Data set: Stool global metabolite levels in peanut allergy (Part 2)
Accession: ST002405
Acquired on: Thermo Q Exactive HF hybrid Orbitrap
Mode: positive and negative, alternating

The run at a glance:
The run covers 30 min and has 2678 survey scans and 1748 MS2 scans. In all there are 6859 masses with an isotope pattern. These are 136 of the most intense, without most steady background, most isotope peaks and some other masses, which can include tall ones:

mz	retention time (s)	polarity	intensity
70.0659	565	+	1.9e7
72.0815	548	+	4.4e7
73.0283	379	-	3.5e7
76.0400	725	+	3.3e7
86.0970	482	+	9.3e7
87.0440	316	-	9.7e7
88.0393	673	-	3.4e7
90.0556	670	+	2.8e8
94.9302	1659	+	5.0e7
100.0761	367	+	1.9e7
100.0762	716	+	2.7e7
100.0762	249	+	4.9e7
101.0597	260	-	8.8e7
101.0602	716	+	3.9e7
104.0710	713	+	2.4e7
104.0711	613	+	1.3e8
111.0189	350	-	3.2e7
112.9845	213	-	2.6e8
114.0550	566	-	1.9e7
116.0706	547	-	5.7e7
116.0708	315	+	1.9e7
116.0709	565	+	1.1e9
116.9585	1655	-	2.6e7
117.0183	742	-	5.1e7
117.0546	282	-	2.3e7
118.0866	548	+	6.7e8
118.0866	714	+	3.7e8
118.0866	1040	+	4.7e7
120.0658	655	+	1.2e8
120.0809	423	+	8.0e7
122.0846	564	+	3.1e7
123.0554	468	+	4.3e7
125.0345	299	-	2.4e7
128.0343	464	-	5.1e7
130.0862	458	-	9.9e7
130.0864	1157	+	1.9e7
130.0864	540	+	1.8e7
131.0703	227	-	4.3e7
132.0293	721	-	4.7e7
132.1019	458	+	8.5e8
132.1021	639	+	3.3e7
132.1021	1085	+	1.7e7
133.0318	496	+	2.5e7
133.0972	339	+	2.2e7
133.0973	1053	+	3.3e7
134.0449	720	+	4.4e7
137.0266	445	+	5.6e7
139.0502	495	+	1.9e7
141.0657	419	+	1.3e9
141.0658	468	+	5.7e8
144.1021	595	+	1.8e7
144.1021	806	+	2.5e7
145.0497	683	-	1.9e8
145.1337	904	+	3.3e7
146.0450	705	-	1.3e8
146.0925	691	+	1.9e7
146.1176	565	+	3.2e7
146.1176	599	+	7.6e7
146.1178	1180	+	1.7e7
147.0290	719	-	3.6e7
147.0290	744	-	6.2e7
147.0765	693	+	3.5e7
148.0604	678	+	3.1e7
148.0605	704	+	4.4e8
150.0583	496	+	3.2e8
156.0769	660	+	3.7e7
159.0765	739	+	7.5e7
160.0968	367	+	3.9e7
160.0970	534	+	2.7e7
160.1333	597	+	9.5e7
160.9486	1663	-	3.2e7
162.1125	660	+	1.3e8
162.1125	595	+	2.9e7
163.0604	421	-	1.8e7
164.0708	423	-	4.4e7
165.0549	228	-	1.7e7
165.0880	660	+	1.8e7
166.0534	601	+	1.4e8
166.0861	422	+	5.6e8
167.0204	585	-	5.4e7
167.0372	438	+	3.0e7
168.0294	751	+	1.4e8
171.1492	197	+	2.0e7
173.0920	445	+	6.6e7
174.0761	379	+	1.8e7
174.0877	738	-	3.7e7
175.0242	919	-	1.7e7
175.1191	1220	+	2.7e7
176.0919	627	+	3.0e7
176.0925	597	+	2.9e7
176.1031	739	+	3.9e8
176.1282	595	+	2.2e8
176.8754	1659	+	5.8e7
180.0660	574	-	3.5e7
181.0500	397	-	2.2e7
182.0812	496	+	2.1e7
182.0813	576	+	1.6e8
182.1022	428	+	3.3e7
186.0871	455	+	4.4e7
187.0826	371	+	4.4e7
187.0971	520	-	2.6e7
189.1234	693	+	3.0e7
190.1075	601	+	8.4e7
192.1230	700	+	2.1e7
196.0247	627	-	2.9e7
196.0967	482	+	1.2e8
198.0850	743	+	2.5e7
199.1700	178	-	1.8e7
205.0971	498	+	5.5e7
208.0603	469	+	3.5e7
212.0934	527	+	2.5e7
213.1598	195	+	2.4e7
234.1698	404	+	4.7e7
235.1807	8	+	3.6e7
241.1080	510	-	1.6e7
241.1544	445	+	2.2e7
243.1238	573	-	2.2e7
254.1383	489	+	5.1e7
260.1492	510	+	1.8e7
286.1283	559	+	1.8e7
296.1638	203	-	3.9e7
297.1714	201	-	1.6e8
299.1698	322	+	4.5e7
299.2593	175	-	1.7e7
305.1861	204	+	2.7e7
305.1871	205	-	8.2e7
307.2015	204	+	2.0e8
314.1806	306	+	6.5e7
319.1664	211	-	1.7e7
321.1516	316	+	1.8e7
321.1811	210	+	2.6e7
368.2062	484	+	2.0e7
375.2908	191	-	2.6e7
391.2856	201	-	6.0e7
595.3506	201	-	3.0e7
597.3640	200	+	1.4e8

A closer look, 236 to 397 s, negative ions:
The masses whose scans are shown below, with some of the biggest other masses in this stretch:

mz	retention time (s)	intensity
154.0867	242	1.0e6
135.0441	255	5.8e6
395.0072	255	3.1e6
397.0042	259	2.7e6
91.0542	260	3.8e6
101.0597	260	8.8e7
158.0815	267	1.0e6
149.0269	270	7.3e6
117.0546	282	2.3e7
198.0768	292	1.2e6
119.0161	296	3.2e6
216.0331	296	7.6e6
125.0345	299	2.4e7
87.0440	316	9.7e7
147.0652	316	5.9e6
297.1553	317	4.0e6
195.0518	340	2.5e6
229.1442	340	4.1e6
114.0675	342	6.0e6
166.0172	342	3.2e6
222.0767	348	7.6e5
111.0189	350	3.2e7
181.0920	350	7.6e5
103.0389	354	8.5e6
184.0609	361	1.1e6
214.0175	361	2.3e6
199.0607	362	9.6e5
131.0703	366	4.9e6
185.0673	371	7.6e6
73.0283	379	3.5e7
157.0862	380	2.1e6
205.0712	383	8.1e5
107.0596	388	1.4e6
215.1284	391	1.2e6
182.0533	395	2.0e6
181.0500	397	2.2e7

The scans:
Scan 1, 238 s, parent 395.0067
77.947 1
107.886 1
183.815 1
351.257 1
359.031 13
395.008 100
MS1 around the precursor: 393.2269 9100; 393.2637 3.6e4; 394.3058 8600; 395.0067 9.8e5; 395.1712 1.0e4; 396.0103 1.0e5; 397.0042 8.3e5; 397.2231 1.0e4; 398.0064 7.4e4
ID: [M-H]- of C12H19Cl3O8; a weak lead is Sucralose, OCC1OC(OC2(CCl)OC(CCl)C(O)C2O)C(O)C(O)C1Cl or something close to it. A better scan would help confirm this. Confidence 0.58.
Fragment ions: m/z 359.031 C12H17Cl2O8- (HCl lost); m/z 395.008 C12H18Cl3O8- precursor

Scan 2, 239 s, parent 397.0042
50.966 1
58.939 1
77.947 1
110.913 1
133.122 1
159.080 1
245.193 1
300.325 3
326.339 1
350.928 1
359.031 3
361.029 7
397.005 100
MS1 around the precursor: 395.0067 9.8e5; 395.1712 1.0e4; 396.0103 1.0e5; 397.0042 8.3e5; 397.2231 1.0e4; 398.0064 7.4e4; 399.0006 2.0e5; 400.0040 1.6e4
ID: Tentative composition C12H18Cl3O8-. What was isolated is the M+2 isotope of that ion.

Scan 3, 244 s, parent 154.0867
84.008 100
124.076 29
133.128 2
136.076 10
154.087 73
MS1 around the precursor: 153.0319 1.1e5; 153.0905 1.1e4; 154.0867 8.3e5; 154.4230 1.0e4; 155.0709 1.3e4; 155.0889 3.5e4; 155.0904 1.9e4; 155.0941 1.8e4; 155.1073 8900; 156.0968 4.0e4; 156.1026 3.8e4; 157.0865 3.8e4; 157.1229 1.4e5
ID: Best formula C8H13NO2 as [M-H]-; not identified further.
Fragment ions: m/z 84.008 C3H2NO2- (C5H10 lost); m/z 124.076 C7H10NO- (CH2O lost); m/z 136.076 C8H10NO- (H2O lost); m/z 154.087 C8H12NO2- precursor

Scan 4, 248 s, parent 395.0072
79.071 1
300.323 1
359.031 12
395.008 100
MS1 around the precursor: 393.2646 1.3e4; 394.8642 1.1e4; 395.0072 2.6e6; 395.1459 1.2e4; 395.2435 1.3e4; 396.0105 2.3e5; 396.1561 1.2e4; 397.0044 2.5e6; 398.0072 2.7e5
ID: Sucralose, OCC1OC(OC2(CCl)OC(CCl)C(O)C2O)C(O)C(O)C1Cl or a close isomer (C12H19Cl3O8, [M-H]-). Confidence 0.92.
Candidates for C12H19Cl3O8 [M-H]-, with the chance of each: Sucralose, OCC1OC(OC2(CCl)OC(CCl)C(O)C2O)C(O)C(O)C1Cl: 0.48; OCC1OC(OC2(CCl)OC(CO)C(Cl)C2O)C(O)C(O)C1Cl: 0.06; something else: 0.46
Fragment ions: m/z 359.031 C12H17Cl2O8- (HCl lost); m/z 395.008 C12H18Cl3O8- precursor

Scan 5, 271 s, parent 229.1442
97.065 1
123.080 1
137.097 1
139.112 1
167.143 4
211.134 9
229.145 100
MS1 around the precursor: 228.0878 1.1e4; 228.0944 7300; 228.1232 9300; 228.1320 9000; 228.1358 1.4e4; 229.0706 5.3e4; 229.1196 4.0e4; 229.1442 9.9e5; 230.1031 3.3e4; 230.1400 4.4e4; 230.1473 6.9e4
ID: [M-H]- of C12H22O4; a weak lead is Dodecanedioic acid, O=C(O)CCCCCCCCCCC(=O)O or something close to it. Confidence 0.55. Likely class: Fatty Acyls.
Fragment ions: m/z 97.065 C6H9O-; m/z 137.097 C9H13O- (C3H8O3 lost); m/z 139.112 C9H15O- (C3H6O3 lost); m/z 167.143 C11H19O- (CH2O3 lost); m/z 211.134 C12H19O3- (H2O lost); m/z 229.145 C12H21O4- precursor

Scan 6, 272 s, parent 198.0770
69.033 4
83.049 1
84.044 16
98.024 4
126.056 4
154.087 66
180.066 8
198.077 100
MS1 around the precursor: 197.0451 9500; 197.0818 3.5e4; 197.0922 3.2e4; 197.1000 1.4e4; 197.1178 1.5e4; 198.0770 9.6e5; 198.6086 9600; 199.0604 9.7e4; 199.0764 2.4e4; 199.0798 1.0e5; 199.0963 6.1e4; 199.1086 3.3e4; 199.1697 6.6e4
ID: Tentative composition C9H12NO4-. Confidence 0.76.
Fragment ions: m/z 98.024 C4H4NO2-; m/z 126.056 C6H8NO2- (C3H4O2 lost); m/z 154.087 C8H12NO2- (CO2 lost); m/z 180.066 C9H10NO3- (H2O lost); m/z 198.077 C9H12NO4- precursor

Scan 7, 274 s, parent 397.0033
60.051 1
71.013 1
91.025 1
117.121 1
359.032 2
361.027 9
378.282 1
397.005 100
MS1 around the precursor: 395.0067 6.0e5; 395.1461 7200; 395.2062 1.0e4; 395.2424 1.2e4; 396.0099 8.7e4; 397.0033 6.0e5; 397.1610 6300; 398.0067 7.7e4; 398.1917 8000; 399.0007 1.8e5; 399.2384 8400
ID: Tentative composition C12H18Cl3O8-. What was isolated is the M+2 isotope of that ion.

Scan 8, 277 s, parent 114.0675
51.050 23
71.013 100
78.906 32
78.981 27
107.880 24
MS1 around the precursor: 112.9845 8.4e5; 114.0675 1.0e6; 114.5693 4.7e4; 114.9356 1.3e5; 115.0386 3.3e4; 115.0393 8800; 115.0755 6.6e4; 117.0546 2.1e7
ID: Tentative composition C4H8N3O-.

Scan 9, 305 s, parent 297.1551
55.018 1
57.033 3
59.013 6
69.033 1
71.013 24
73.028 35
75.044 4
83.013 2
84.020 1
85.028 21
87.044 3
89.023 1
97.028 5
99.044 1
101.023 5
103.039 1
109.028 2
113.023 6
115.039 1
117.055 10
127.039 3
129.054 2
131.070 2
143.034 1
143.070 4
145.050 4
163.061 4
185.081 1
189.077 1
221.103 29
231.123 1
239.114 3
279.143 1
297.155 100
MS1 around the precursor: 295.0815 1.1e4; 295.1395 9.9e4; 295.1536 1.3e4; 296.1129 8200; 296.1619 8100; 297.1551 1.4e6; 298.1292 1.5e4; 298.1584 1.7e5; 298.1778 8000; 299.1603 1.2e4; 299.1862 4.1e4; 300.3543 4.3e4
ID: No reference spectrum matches. No confident formula. Fragments with one fitting formula: 117.055 C5H9O3-, 75.044 C3H7O2-.

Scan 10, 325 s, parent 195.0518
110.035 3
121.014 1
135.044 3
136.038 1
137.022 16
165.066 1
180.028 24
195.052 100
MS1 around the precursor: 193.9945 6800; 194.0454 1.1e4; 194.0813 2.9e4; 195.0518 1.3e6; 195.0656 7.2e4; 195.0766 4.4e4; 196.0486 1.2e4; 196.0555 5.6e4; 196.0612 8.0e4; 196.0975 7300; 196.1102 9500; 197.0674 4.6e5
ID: Likely formula C7H8N4O3 ([M-H]-, ion C7H7N4O3-). Confidence 0.98.
Candidates for C7H8N4O3 [M-H]-, with the chance of each: 1,7-dimethyluric acid, Cn1c(=O)[nH]c2[nH]c(=O)n(C)c2c1=O: 0.40; 6,8-dihydroxy-3,7-dimethylpurin-2-one, Cn1c(=O)[nH]c(=O)c2c1[nH]c(=O)n2C: 0.07; 3-hydroxy-1,8-dimethyl-7H-purine-2,6-dione, Cc1nc2c([nH]1)c(=O)n(C)c(=O)n2O: 0.05; 1,9-dimethyluric acid, Cn1c(=O)[nH]c2c([nH]c(=O)n2C)c1=O: 0.03; something else: 0.45
Fragment ions: m/z 135.044 C6H5N3O-•; m/z 137.022 C5H3N3O2-•; m/z 180.028 C6H4N4O3-•; m/z 195.052 C7H7N4O3- precursor

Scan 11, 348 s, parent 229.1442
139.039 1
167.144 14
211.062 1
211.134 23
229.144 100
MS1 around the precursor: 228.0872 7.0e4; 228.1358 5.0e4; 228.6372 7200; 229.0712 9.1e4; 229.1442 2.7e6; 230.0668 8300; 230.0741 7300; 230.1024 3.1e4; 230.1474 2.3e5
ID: Likely formula C12H22O4 ([M-H]-, ion C12H21O4-). Confidence 0.97. Likely class: Fatty Acyls.
Fragment ions: m/z 167.144 C11H19O- (CH2O3 lost); m/z 211.134 C12H19O3- (H2O lost); m/z 229.144 C12H21O4- precursor

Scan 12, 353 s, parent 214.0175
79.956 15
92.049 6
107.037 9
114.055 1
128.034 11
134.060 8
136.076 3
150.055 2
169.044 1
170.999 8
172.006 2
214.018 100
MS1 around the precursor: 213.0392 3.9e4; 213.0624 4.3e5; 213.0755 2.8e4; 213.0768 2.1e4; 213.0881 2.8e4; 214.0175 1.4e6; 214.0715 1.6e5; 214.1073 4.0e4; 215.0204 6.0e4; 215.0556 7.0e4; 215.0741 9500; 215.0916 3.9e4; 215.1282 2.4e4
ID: Composition C8H8NO4S-; not identified further.

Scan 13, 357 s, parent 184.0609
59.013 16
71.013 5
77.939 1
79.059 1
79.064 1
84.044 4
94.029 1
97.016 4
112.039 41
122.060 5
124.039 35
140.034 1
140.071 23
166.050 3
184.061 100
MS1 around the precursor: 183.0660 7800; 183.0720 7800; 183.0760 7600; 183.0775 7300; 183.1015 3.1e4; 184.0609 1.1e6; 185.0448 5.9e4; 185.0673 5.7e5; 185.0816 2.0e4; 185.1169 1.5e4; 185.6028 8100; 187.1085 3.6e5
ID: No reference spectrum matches. No confident formula. Losses from the precursor: CO2 to 140.071, C2H4O2 to 124.039.

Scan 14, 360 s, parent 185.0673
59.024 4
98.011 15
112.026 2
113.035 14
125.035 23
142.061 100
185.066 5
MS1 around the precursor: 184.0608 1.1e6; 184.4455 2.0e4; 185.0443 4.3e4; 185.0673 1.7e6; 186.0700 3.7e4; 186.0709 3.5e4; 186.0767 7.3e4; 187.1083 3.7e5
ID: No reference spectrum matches. Tentative formulas, best first: C6H9N4O3-, score 0.26. Losses from the precursor: HNCO to 142.061. Fragments with one fitting formula: 142.061 C5H8N3O2-, 113.035 C4H5N2O2-.

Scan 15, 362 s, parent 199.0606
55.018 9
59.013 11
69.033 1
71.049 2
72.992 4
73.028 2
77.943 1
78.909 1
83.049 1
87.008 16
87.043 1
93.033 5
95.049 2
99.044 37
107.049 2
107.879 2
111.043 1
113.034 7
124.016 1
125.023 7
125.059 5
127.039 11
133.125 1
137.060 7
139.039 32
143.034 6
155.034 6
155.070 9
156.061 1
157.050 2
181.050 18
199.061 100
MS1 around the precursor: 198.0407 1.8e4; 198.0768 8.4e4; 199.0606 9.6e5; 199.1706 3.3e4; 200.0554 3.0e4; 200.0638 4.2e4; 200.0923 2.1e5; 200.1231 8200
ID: Tentative composition C9H11O5-. This spectrum alone may not be enough to confirm it.

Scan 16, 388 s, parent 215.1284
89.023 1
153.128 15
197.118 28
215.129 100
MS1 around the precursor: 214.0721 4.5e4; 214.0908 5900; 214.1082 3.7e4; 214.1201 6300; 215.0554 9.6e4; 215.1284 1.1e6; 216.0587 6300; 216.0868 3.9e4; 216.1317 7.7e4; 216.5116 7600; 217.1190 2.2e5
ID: [M-H]- of C11H20O4; a weak lead is Undecanedioic acid, O=C(O)CCCCCCCCCC(=O)O or something close to it. Confidence 0.52.
Candidates for C11H20O4 [M-H]-, with the chance of each: Undecanedioic acid, O=C(O)CCCCCCCCCC(=O)O: 0.48; something else: 0.52
Fragment ions: m/z 153.128 C10H17O- (CH2O3 lost); m/z 197.118 C11H17O3- (H2O lost); m/z 215.129 C11H19O4- precursor

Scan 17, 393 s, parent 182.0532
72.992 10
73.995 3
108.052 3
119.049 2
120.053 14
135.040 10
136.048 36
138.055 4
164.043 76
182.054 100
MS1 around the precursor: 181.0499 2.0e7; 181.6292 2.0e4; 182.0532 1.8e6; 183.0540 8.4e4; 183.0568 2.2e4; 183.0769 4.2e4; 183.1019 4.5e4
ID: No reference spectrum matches. No confident formula. Losses from the precursor: H2O to 164.043, CH2O2 to 136.048.

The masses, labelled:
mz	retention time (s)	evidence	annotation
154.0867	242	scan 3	probably C8H13NO2 [M-H]-
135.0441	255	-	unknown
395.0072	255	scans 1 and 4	Sucralose or an isomer, C12H19Cl3O8 [M-H]-
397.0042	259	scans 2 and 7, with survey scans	probably an isotope peak of 395.0072
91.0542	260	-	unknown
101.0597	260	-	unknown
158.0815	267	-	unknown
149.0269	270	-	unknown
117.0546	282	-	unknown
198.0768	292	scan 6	tentatively C9H12NO4-
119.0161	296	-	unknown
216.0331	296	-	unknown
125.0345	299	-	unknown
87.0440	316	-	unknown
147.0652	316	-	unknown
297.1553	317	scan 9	unknown
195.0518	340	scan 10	probably C7H8N4O3 [M-H]-
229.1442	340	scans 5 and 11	tentatively Dodecanedioic acid or an isomer, C12H22O4 [M-H]-
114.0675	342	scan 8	tentatively C4H8N3O-
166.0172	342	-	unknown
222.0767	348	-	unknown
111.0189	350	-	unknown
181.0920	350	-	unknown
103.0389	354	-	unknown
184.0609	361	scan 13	unknown
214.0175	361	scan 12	probably C8H8NO4S-
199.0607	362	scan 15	tentatively C9H11O5-
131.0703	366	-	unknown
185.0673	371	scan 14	unknown
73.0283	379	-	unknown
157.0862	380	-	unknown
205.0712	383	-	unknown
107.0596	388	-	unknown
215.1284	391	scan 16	tentatively Undecanedioic acid or an isomer, C11H20O4 [M-H]-
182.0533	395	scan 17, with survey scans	probably an isotope peak of 181.0500
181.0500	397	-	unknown